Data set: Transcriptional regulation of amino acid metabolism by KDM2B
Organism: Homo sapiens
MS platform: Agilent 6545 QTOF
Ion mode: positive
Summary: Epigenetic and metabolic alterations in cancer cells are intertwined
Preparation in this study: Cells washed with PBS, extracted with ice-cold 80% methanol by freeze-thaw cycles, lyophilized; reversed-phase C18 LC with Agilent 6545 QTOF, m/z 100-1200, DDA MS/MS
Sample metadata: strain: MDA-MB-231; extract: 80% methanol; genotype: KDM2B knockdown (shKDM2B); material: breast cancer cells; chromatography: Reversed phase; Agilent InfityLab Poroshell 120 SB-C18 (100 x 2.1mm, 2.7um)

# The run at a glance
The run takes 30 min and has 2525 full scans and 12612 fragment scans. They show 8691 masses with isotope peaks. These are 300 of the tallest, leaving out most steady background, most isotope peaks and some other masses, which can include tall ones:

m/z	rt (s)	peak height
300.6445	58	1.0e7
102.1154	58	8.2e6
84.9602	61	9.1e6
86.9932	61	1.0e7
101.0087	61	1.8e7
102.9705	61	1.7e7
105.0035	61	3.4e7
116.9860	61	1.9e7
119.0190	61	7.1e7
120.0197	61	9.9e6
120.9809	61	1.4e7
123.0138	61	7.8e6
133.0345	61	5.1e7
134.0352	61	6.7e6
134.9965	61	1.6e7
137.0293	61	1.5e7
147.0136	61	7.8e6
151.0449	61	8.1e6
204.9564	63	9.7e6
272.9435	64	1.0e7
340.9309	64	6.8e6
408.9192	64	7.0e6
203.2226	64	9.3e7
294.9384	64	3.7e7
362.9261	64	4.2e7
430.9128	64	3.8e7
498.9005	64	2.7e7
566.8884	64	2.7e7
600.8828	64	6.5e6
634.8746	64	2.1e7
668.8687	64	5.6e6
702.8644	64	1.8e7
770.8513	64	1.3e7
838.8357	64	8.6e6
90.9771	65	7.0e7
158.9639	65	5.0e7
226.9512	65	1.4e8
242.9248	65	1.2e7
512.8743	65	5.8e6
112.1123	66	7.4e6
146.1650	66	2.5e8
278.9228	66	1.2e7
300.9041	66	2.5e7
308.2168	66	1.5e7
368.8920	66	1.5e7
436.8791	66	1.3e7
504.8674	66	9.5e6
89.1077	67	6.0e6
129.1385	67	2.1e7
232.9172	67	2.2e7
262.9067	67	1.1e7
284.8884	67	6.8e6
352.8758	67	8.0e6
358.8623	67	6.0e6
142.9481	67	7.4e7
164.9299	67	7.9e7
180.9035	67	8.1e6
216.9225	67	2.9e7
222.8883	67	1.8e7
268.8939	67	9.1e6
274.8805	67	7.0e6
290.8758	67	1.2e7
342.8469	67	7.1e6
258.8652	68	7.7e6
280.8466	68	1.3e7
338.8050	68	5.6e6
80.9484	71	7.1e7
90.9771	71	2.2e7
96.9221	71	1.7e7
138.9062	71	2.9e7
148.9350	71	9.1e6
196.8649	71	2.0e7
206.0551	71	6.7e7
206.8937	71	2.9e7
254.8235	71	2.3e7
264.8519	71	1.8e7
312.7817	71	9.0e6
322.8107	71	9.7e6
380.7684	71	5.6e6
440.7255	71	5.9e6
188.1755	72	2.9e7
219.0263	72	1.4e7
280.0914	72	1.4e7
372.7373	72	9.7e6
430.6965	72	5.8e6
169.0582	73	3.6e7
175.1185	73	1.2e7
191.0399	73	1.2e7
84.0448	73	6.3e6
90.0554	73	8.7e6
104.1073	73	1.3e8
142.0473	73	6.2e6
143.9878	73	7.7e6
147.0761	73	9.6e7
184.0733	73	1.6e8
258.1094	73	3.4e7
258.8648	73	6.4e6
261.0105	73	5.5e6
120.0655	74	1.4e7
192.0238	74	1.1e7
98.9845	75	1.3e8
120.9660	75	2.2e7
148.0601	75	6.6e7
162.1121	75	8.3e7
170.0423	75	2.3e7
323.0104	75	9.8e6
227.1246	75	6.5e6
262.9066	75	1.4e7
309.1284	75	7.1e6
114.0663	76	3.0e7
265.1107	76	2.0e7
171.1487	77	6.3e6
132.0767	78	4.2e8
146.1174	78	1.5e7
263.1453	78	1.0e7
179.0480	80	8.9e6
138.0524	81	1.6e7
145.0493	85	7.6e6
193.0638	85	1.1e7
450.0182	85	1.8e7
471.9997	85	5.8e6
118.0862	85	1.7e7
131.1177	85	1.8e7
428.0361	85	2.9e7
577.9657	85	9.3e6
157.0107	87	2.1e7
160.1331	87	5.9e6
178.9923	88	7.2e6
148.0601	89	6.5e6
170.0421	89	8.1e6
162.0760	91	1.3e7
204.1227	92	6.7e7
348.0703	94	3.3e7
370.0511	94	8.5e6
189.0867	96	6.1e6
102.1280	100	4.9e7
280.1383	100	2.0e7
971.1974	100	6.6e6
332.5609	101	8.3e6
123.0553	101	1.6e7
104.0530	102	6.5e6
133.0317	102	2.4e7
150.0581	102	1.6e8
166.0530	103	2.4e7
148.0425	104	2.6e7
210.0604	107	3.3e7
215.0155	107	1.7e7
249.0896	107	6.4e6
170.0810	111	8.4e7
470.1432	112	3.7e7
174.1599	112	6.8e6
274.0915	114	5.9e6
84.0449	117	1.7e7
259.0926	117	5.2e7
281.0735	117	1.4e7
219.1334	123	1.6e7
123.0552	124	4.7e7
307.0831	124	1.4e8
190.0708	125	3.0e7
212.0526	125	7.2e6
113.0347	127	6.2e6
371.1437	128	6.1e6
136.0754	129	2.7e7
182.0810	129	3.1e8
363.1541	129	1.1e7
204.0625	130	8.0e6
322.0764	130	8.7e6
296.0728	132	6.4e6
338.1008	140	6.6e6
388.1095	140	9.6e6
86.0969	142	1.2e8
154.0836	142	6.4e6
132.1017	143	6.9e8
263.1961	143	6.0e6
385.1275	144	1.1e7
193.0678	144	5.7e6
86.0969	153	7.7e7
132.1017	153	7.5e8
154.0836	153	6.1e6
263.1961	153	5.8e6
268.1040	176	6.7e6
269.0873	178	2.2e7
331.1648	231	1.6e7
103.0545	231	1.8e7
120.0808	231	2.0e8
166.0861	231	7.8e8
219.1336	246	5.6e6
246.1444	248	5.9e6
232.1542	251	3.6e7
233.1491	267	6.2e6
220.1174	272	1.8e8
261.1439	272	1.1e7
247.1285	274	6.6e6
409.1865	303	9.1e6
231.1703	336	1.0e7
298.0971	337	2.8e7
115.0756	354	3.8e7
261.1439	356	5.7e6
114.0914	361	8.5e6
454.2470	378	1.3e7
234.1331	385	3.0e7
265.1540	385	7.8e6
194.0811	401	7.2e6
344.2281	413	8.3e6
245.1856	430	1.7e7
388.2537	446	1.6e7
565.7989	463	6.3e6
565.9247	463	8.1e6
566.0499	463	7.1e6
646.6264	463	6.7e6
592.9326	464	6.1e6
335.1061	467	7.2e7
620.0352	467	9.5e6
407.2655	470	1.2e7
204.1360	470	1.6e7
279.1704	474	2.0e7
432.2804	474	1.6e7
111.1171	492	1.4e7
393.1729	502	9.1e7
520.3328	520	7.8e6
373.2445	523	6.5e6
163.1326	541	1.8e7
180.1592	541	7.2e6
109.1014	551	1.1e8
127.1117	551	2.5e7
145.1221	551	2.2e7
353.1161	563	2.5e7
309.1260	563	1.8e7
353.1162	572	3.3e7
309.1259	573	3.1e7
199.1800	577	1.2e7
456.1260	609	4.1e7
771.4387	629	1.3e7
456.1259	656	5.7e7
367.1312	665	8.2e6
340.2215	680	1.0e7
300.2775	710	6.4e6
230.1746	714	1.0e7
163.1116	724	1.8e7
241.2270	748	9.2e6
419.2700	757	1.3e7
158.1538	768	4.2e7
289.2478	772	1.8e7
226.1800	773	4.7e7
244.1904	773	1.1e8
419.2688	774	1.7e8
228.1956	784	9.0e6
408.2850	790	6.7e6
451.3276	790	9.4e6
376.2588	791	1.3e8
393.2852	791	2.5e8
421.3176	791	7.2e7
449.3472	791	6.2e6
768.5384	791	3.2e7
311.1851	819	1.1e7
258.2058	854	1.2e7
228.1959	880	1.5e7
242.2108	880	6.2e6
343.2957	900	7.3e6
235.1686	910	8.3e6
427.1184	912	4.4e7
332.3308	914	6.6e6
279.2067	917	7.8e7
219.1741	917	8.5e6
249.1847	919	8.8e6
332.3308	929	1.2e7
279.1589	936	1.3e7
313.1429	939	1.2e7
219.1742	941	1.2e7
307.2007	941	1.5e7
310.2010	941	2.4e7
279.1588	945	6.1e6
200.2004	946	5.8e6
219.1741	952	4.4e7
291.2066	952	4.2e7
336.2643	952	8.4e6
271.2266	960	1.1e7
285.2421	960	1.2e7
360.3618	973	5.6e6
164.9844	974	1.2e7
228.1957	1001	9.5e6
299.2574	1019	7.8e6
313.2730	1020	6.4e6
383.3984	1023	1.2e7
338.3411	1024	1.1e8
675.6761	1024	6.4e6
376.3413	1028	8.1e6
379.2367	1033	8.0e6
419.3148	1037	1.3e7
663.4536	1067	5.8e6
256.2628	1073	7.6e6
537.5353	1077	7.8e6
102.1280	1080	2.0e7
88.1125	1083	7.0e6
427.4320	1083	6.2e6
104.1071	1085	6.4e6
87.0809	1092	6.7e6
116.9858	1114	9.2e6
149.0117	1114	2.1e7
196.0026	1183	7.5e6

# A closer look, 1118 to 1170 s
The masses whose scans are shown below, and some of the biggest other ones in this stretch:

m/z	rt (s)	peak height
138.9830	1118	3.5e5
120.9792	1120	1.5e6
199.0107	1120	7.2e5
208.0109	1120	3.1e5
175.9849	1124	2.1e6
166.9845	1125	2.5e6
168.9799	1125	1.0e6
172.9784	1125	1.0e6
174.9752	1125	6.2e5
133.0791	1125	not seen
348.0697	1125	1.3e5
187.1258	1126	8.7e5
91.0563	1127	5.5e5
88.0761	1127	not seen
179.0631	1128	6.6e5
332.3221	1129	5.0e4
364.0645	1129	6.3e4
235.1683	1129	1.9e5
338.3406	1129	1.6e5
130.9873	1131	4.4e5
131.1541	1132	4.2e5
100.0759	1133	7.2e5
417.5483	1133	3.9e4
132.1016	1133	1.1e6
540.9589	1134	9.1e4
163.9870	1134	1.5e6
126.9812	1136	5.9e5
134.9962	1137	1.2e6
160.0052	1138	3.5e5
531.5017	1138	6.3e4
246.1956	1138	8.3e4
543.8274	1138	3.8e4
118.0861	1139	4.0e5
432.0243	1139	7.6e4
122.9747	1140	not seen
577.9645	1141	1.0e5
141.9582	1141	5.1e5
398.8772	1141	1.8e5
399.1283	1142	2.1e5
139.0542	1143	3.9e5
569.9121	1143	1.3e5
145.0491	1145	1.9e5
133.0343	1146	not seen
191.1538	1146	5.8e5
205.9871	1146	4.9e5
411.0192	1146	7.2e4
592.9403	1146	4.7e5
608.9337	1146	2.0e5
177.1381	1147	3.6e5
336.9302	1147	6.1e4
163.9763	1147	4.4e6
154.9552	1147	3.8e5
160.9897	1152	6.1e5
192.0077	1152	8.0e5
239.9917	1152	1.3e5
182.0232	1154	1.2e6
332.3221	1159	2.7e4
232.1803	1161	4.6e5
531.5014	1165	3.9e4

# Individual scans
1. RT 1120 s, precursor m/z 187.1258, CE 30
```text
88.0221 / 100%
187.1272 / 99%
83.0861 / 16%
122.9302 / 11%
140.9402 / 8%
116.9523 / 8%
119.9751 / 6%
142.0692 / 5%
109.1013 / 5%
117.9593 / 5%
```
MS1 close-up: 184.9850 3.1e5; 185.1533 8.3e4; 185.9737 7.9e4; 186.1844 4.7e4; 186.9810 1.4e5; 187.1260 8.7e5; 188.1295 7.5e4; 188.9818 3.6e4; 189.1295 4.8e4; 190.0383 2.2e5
[M+H]+ of C9H18N2S; best candidate, uncertain: 3-cyclohexyl-1,1-dimethylthiourea, CN(C)C(=S)NC1CCCCC1. (p = 0.62).
Candidates for C9H18N2S [M+H]+, with the chance of each: 3-cyclohexyl-1,1-dimethylthiourea, CN(C)C(=S)NC1CCCCC1 0.62 | other 0.38
Peaks: 83.0861 C6H11+ | 88.0221 C3H6NS+ | 109.1013 C8H13+ | 142.0692 C7H12NS+ | 187.1272 C9H19N2S+ (precursor)

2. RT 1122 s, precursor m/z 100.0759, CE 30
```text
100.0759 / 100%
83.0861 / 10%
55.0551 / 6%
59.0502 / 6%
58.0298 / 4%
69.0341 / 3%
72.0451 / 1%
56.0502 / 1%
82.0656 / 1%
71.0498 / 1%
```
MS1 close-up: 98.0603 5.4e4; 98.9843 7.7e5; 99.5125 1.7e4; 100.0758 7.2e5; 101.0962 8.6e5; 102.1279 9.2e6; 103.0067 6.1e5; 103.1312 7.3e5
Ion formula probably C5H10NO+. (p = 0.85).
Peaks: 55.0551 C4H7+ | 56.0502 C3H6N+ | 58.0298 C2H4NO+ | 59.0502 C3H7O+ | 69.0341 C4H5O+ | 71.0498 C4H7O+ | 72.0451 C3H6NO+ | 82.0656 C5H8N+ | 100.0759 C5H10NO+ (precursor)

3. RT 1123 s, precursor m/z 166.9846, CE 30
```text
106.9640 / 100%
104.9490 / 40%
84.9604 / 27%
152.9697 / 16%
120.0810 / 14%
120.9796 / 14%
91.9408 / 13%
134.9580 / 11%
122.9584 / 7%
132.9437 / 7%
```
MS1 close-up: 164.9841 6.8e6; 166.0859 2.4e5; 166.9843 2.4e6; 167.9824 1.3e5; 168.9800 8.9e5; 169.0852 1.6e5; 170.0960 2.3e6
Likely inorganic or metal-containing ion. (p = 0.80)

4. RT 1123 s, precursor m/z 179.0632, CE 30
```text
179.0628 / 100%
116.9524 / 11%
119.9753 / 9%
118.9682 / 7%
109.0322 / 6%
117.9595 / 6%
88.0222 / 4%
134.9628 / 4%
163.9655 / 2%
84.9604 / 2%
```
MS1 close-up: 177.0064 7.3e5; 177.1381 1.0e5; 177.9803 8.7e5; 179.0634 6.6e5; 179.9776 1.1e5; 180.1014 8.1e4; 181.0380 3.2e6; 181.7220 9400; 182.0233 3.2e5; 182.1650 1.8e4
Unknown.

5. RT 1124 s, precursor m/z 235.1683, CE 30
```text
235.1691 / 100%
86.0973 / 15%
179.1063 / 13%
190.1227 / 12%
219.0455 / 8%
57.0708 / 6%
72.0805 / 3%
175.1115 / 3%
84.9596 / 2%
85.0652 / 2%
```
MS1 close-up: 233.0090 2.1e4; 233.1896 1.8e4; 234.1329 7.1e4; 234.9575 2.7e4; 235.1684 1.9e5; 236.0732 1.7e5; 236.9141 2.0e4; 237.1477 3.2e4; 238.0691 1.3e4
Neutral losses: C4H8 to 179.1063. Small ions: 85.0652 C5H9O+.

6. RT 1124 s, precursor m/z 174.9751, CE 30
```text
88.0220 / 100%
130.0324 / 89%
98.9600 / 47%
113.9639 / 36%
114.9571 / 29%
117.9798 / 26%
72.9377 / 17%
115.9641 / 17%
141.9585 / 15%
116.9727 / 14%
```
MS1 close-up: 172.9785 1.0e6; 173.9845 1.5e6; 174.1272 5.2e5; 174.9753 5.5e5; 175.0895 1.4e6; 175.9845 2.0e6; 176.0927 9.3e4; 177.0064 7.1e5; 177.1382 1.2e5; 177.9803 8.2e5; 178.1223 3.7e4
Likely inorganic or metal-containing ion. (p = 0.80) The spectrum may be mixed.

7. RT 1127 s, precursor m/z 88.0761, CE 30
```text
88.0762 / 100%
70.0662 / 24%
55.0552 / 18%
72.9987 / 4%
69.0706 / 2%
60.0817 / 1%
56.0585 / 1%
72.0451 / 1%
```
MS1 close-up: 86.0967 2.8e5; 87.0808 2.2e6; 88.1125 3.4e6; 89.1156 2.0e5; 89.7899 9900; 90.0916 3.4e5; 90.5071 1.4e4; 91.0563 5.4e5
Ion C4H10NO+, likely [M+H]+ of C4H9NO; structure open. (p = 0.86).
Candidates for C4H9NO [M+H]+, with the chance of each: Isobutyramide, CC(C)C(N)=O 0.23 | 1-hydroxy-2,2-dimethylaziridine, CC1(C)CN1O 0.10 | butanal oxime, CCCC=NO 0.09 | 1-imino-2-methylpropan-2-ol, CC(C)(O)C=N 0.08 | 2-(1-Aziridinyl)ethanol, OCCN1CC1 0.04 | other 0.46
Peaks: 60.0817 C3H10N+ | 70.0662 C4H8N+ | 88.0762 C4H10NO+ (precursor)

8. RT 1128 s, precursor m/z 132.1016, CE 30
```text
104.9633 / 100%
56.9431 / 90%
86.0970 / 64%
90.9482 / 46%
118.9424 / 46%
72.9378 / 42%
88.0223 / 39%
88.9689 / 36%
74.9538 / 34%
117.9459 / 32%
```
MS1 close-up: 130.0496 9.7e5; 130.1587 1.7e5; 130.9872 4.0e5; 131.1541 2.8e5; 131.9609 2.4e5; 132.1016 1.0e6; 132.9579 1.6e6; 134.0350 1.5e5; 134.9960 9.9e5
The ion is C6H14NO2+. Much of the strong signal is not assigned to this ion.

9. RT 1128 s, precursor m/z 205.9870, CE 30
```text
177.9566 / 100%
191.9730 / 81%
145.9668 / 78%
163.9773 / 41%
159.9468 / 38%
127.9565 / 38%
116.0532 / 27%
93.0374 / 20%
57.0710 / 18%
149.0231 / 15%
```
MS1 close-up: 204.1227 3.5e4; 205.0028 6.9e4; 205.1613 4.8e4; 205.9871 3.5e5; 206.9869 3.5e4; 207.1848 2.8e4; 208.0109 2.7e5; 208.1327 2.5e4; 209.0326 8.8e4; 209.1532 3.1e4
Likely inorganic or metal-containing ion. (p = 0.80)

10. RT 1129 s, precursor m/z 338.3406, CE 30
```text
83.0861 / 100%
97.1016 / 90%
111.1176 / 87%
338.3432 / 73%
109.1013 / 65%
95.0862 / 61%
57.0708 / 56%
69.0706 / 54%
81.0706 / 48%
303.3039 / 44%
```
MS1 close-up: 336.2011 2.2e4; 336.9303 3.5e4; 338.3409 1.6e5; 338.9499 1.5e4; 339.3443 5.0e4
Ion C22H44NO+, likely [M+H]+ of C22H43NO; structure open. (p = 0.91).
Peaks: 57.0708 C4H9+ | 69.0706 C5H9+ | 81.0706 C6H9+ | 83.0861 C6H11+ | 95.0862 C7H11+ | 97.1016 C7H13+ | 109.1013 C8H13+ | 111.1176 C8H15+ | 338.3432 C22H44NO+ (precursor)

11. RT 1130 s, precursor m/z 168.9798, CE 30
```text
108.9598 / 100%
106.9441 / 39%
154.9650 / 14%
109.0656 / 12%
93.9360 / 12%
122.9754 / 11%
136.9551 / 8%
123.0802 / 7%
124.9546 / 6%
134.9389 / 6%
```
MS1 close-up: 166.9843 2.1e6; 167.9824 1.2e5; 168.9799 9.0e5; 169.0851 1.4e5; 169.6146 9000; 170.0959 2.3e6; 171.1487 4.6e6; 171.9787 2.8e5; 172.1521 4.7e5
Likely inorganic or metal-containing ion. (p = 0.80)

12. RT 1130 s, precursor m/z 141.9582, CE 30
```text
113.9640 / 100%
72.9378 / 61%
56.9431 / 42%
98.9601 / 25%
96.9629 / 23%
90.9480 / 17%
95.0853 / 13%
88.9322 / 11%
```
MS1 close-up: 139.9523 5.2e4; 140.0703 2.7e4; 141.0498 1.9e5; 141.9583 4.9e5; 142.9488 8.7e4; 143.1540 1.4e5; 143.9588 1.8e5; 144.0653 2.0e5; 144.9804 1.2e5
Likely inorganic or metal-containing ion. (p = 0.80)

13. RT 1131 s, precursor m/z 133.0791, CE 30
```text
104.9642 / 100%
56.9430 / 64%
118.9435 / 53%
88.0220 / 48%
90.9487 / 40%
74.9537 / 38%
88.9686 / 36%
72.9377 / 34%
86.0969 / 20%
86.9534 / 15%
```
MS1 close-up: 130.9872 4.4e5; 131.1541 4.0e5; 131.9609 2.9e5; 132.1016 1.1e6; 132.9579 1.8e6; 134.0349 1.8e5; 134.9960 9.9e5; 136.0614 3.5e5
Likely inorganic or metal-containing ion. (p = 0.80)

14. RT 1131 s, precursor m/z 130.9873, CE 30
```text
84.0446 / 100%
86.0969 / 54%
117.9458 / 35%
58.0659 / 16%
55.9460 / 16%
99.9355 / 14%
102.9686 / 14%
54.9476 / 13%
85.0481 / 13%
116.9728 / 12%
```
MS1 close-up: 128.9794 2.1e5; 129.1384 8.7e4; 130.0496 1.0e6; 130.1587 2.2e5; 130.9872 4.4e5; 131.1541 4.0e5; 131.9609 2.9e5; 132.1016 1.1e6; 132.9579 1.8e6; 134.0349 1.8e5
Not annotated.

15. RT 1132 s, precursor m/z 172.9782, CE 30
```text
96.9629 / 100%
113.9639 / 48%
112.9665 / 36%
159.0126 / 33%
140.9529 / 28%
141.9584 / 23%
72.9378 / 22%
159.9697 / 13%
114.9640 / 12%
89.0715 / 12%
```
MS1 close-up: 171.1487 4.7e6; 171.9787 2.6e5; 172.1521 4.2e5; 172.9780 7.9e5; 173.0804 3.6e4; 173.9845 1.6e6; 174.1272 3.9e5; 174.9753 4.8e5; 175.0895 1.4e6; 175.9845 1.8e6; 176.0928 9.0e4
Likely inorganic or metal-containing ion. (p = 0.80)

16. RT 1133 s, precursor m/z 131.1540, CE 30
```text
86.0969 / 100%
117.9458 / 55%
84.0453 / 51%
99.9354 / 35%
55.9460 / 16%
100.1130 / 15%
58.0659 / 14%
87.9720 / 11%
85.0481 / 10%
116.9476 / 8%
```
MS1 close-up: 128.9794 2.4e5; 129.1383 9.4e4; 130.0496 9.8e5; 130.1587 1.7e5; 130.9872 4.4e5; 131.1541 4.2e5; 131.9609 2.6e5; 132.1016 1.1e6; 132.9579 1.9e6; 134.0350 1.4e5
Ion C7H19N2+, likely [M+H]+ of C7H18N2; structure open. Much of the strong signal is not assigned to this ion. The spectrum may be mixed.

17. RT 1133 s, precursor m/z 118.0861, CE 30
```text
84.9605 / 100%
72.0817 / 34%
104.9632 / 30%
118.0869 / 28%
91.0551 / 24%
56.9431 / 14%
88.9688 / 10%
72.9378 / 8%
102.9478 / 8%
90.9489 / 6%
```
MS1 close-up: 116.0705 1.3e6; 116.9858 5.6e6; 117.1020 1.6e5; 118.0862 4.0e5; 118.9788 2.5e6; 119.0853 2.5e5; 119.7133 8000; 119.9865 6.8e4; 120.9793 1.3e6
The ion is C5H12NO2+. Much of the strong signal is not assigned to this ion.

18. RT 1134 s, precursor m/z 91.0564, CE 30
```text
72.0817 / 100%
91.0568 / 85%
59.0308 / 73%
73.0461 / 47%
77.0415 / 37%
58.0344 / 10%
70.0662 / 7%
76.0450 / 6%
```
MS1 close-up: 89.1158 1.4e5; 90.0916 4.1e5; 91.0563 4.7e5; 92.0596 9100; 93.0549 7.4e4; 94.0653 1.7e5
Neutral losses: H2O to 73.0461, CH4O to 59.0308.

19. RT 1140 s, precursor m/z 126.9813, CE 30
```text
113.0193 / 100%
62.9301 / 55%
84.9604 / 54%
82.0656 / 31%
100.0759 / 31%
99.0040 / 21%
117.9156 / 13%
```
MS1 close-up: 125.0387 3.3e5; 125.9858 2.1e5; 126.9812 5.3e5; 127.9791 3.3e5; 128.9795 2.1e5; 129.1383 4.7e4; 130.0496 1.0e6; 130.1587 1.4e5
No annotation.

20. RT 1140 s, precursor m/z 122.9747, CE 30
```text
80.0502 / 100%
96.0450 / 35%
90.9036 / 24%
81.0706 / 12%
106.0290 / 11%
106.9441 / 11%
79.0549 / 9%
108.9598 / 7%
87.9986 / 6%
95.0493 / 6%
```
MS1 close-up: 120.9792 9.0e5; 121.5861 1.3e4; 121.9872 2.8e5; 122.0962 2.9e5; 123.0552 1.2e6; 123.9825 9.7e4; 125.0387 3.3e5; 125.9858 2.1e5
No annotation.

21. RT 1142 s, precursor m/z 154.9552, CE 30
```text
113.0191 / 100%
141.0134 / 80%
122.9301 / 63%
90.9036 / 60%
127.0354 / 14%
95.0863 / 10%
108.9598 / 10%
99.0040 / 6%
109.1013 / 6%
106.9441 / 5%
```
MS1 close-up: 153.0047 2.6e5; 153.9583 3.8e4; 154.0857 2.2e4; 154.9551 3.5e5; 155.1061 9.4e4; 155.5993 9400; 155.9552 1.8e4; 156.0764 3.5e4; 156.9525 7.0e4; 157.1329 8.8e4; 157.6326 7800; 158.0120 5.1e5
Neutral losses: CH4O to 122.9301.

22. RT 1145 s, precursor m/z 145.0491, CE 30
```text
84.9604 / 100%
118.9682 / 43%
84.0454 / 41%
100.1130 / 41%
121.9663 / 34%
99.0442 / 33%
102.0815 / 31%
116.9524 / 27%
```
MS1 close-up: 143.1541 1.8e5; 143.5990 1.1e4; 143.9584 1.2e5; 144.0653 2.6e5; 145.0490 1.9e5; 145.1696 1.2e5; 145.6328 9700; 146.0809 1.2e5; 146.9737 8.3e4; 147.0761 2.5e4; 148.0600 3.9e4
Ion formula probably C6H9O4+. Much of the strong signal is not assigned to this ion.

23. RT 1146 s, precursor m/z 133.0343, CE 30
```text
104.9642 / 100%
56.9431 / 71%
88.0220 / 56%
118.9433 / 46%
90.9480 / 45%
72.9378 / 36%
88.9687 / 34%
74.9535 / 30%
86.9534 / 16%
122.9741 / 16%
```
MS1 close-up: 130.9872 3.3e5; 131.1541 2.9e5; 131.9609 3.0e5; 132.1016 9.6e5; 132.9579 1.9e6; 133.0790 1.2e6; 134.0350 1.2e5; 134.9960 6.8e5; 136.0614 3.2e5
Likely inorganic or metal-containing ion. (p = 0.80)

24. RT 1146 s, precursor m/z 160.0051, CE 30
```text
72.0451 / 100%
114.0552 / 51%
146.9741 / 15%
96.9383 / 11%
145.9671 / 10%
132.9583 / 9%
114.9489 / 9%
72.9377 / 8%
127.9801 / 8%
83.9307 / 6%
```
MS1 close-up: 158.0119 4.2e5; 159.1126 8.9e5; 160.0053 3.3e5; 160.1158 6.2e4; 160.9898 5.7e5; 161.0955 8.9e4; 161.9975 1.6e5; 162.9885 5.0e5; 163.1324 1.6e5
Likely inorganic or metal-containing ion. (p = 0.80)

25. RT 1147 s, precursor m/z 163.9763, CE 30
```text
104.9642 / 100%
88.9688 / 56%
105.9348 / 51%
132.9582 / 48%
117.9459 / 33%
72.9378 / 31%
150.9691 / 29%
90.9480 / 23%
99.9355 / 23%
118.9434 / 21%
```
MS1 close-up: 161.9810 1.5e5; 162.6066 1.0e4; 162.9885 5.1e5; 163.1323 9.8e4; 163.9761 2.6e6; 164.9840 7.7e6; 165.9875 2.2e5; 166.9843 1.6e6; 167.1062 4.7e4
Likely inorganic or metal-containing ion. (p = 0.80)

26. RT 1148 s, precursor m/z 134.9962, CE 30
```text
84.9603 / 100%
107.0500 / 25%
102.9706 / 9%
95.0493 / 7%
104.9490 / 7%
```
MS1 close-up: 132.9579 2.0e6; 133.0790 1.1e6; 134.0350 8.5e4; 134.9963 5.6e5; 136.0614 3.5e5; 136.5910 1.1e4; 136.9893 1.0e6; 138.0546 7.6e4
Likely inorganic or metal-containing ion. A better scan would help confirm this. (p = 0.78)

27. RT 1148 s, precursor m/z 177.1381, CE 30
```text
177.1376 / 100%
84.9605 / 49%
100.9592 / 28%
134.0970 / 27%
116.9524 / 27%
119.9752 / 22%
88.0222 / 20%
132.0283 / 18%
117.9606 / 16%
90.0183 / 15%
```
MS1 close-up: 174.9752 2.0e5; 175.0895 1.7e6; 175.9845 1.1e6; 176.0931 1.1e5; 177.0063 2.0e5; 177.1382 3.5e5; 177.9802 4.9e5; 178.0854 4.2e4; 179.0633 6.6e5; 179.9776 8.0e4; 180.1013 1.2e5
Small ions: 134.0970 C9H12N+.

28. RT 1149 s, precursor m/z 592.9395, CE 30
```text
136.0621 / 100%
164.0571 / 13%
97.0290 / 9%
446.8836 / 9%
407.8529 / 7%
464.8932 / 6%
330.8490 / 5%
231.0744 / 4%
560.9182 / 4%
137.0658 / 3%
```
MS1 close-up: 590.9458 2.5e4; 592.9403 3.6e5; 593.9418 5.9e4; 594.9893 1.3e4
Small ions: 164.0571 C6H6N5O+, 136.0621 C5H6N5+, 97.0290 C5H5O2+.

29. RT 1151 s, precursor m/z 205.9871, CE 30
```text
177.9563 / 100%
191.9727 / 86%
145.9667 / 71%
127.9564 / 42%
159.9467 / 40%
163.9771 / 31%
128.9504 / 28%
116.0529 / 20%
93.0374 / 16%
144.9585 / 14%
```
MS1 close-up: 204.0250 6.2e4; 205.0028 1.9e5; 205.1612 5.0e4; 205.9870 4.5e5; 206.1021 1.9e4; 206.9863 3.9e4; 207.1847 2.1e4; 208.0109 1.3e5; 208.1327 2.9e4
Likely inorganic or metal-containing ion. (p = 0.80)

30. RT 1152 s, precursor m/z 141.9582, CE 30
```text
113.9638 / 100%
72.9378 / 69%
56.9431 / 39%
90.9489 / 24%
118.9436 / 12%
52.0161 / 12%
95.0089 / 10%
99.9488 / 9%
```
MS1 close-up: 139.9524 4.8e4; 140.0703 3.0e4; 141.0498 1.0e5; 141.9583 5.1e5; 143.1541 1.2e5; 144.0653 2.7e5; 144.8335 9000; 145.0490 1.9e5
Likely inorganic or metal-containing ion. (p = 0.80)

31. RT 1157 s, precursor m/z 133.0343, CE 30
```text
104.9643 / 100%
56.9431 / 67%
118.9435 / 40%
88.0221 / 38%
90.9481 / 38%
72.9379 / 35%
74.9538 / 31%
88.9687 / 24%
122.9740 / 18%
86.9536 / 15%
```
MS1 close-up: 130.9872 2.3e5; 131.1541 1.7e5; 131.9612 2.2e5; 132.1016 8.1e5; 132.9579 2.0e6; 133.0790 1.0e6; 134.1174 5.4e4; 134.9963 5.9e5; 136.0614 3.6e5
Likely inorganic or metal-containing ion. (p = 0.80)

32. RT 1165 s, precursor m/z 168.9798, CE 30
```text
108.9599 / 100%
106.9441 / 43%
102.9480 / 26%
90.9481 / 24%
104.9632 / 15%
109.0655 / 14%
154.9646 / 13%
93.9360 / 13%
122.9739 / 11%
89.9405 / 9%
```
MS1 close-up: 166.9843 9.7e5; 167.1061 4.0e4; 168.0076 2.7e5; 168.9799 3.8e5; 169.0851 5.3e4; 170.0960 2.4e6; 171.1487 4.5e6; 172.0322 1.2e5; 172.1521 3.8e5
Likely inorganic or metal-containing ion. (p = 0.80)

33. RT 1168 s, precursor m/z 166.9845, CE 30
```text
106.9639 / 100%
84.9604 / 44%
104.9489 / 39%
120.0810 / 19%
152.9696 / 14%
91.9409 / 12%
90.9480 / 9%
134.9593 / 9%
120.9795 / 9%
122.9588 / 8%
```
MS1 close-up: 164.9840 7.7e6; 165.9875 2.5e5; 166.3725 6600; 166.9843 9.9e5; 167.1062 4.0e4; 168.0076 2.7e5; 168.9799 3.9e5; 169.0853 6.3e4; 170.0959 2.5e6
Likely inorganic or metal-containing ion. (p = 0.80)

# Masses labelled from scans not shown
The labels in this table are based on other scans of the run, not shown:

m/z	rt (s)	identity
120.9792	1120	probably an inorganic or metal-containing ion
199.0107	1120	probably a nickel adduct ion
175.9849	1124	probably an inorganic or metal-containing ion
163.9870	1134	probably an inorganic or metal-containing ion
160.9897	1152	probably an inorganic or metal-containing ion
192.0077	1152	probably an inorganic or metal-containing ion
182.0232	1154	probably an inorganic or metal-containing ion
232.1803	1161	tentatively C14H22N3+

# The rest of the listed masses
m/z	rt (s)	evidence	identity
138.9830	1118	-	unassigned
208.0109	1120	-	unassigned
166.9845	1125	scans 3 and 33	probably an inorganic or metal-containing ion
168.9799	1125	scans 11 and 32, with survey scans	probably an isotope peak of 166.9845
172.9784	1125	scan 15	probably an inorganic or metal-containing ion
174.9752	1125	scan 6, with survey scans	probably an isotope peak of 172.9784
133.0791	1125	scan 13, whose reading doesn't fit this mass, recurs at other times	unassigned (perhaps background, or a peak's tail)
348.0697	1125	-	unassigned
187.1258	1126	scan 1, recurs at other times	tentatively 3-cyclohexyl-1,1-dimethylthiourea, C9H18N2S [M+H]+ (perhaps background, or a peak's tail)
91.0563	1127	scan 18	unassigned
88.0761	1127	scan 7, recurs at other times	probably C4H9NO [M+H]+ (not in the survey scan, so doubtful) (perhaps background, or a peak's tail)
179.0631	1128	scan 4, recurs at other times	unassigned (perhaps background, or a peak's tail)
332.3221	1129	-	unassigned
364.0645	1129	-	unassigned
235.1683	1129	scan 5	unassigned
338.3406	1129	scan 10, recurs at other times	probably C22H43NO [M+H]+ (perhaps background, or a peak's tail)
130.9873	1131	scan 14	unassigned
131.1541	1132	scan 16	probably C7H18N2 [M+H]+ (the spectrum may be mixed)
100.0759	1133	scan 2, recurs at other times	tentatively C5H10NO+ (perhaps background, or a peak's tail)
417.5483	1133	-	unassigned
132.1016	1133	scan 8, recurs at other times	probably C6H14NO2+ (the spectrum may be mixed) (perhaps background, or a peak's tail)
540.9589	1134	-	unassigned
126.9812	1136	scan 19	unassigned
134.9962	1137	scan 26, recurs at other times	probably an inorganic or metal-containing ion (perhaps background, or a peak's tail)
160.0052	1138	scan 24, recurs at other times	probably an inorganic or metal-containing ion (perhaps background, or a peak's tail)
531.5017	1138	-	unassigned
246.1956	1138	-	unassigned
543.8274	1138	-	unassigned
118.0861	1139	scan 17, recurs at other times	probably C5H12NO2+ (the spectrum may be mixed) (perhaps background, or a peak's tail)
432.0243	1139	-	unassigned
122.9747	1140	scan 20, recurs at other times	unassigned (perhaps background, or a peak's tail)
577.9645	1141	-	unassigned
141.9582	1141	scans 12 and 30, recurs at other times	probably an inorganic or metal-containing ion (perhaps background, or a peak's tail)
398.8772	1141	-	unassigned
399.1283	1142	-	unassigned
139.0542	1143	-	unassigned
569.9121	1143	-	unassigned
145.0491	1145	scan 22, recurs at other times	tentatively C6H9O4+ (the spectrum may be mixed) (perhaps background, or a peak's tail)
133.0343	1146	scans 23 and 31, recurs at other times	probably an inorganic or metal-containing ion (not in the survey scan, so doubtful) (perhaps background, or a peak's tail)
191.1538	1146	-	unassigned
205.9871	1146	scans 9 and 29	probably an inorganic or metal-containing ion
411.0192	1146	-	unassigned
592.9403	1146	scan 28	unassigned
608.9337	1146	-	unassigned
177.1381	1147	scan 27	unassigned
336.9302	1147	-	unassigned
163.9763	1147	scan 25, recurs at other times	probably an inorganic or metal-containing ion (perhaps background, or a peak's tail)
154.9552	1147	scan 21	unassigned
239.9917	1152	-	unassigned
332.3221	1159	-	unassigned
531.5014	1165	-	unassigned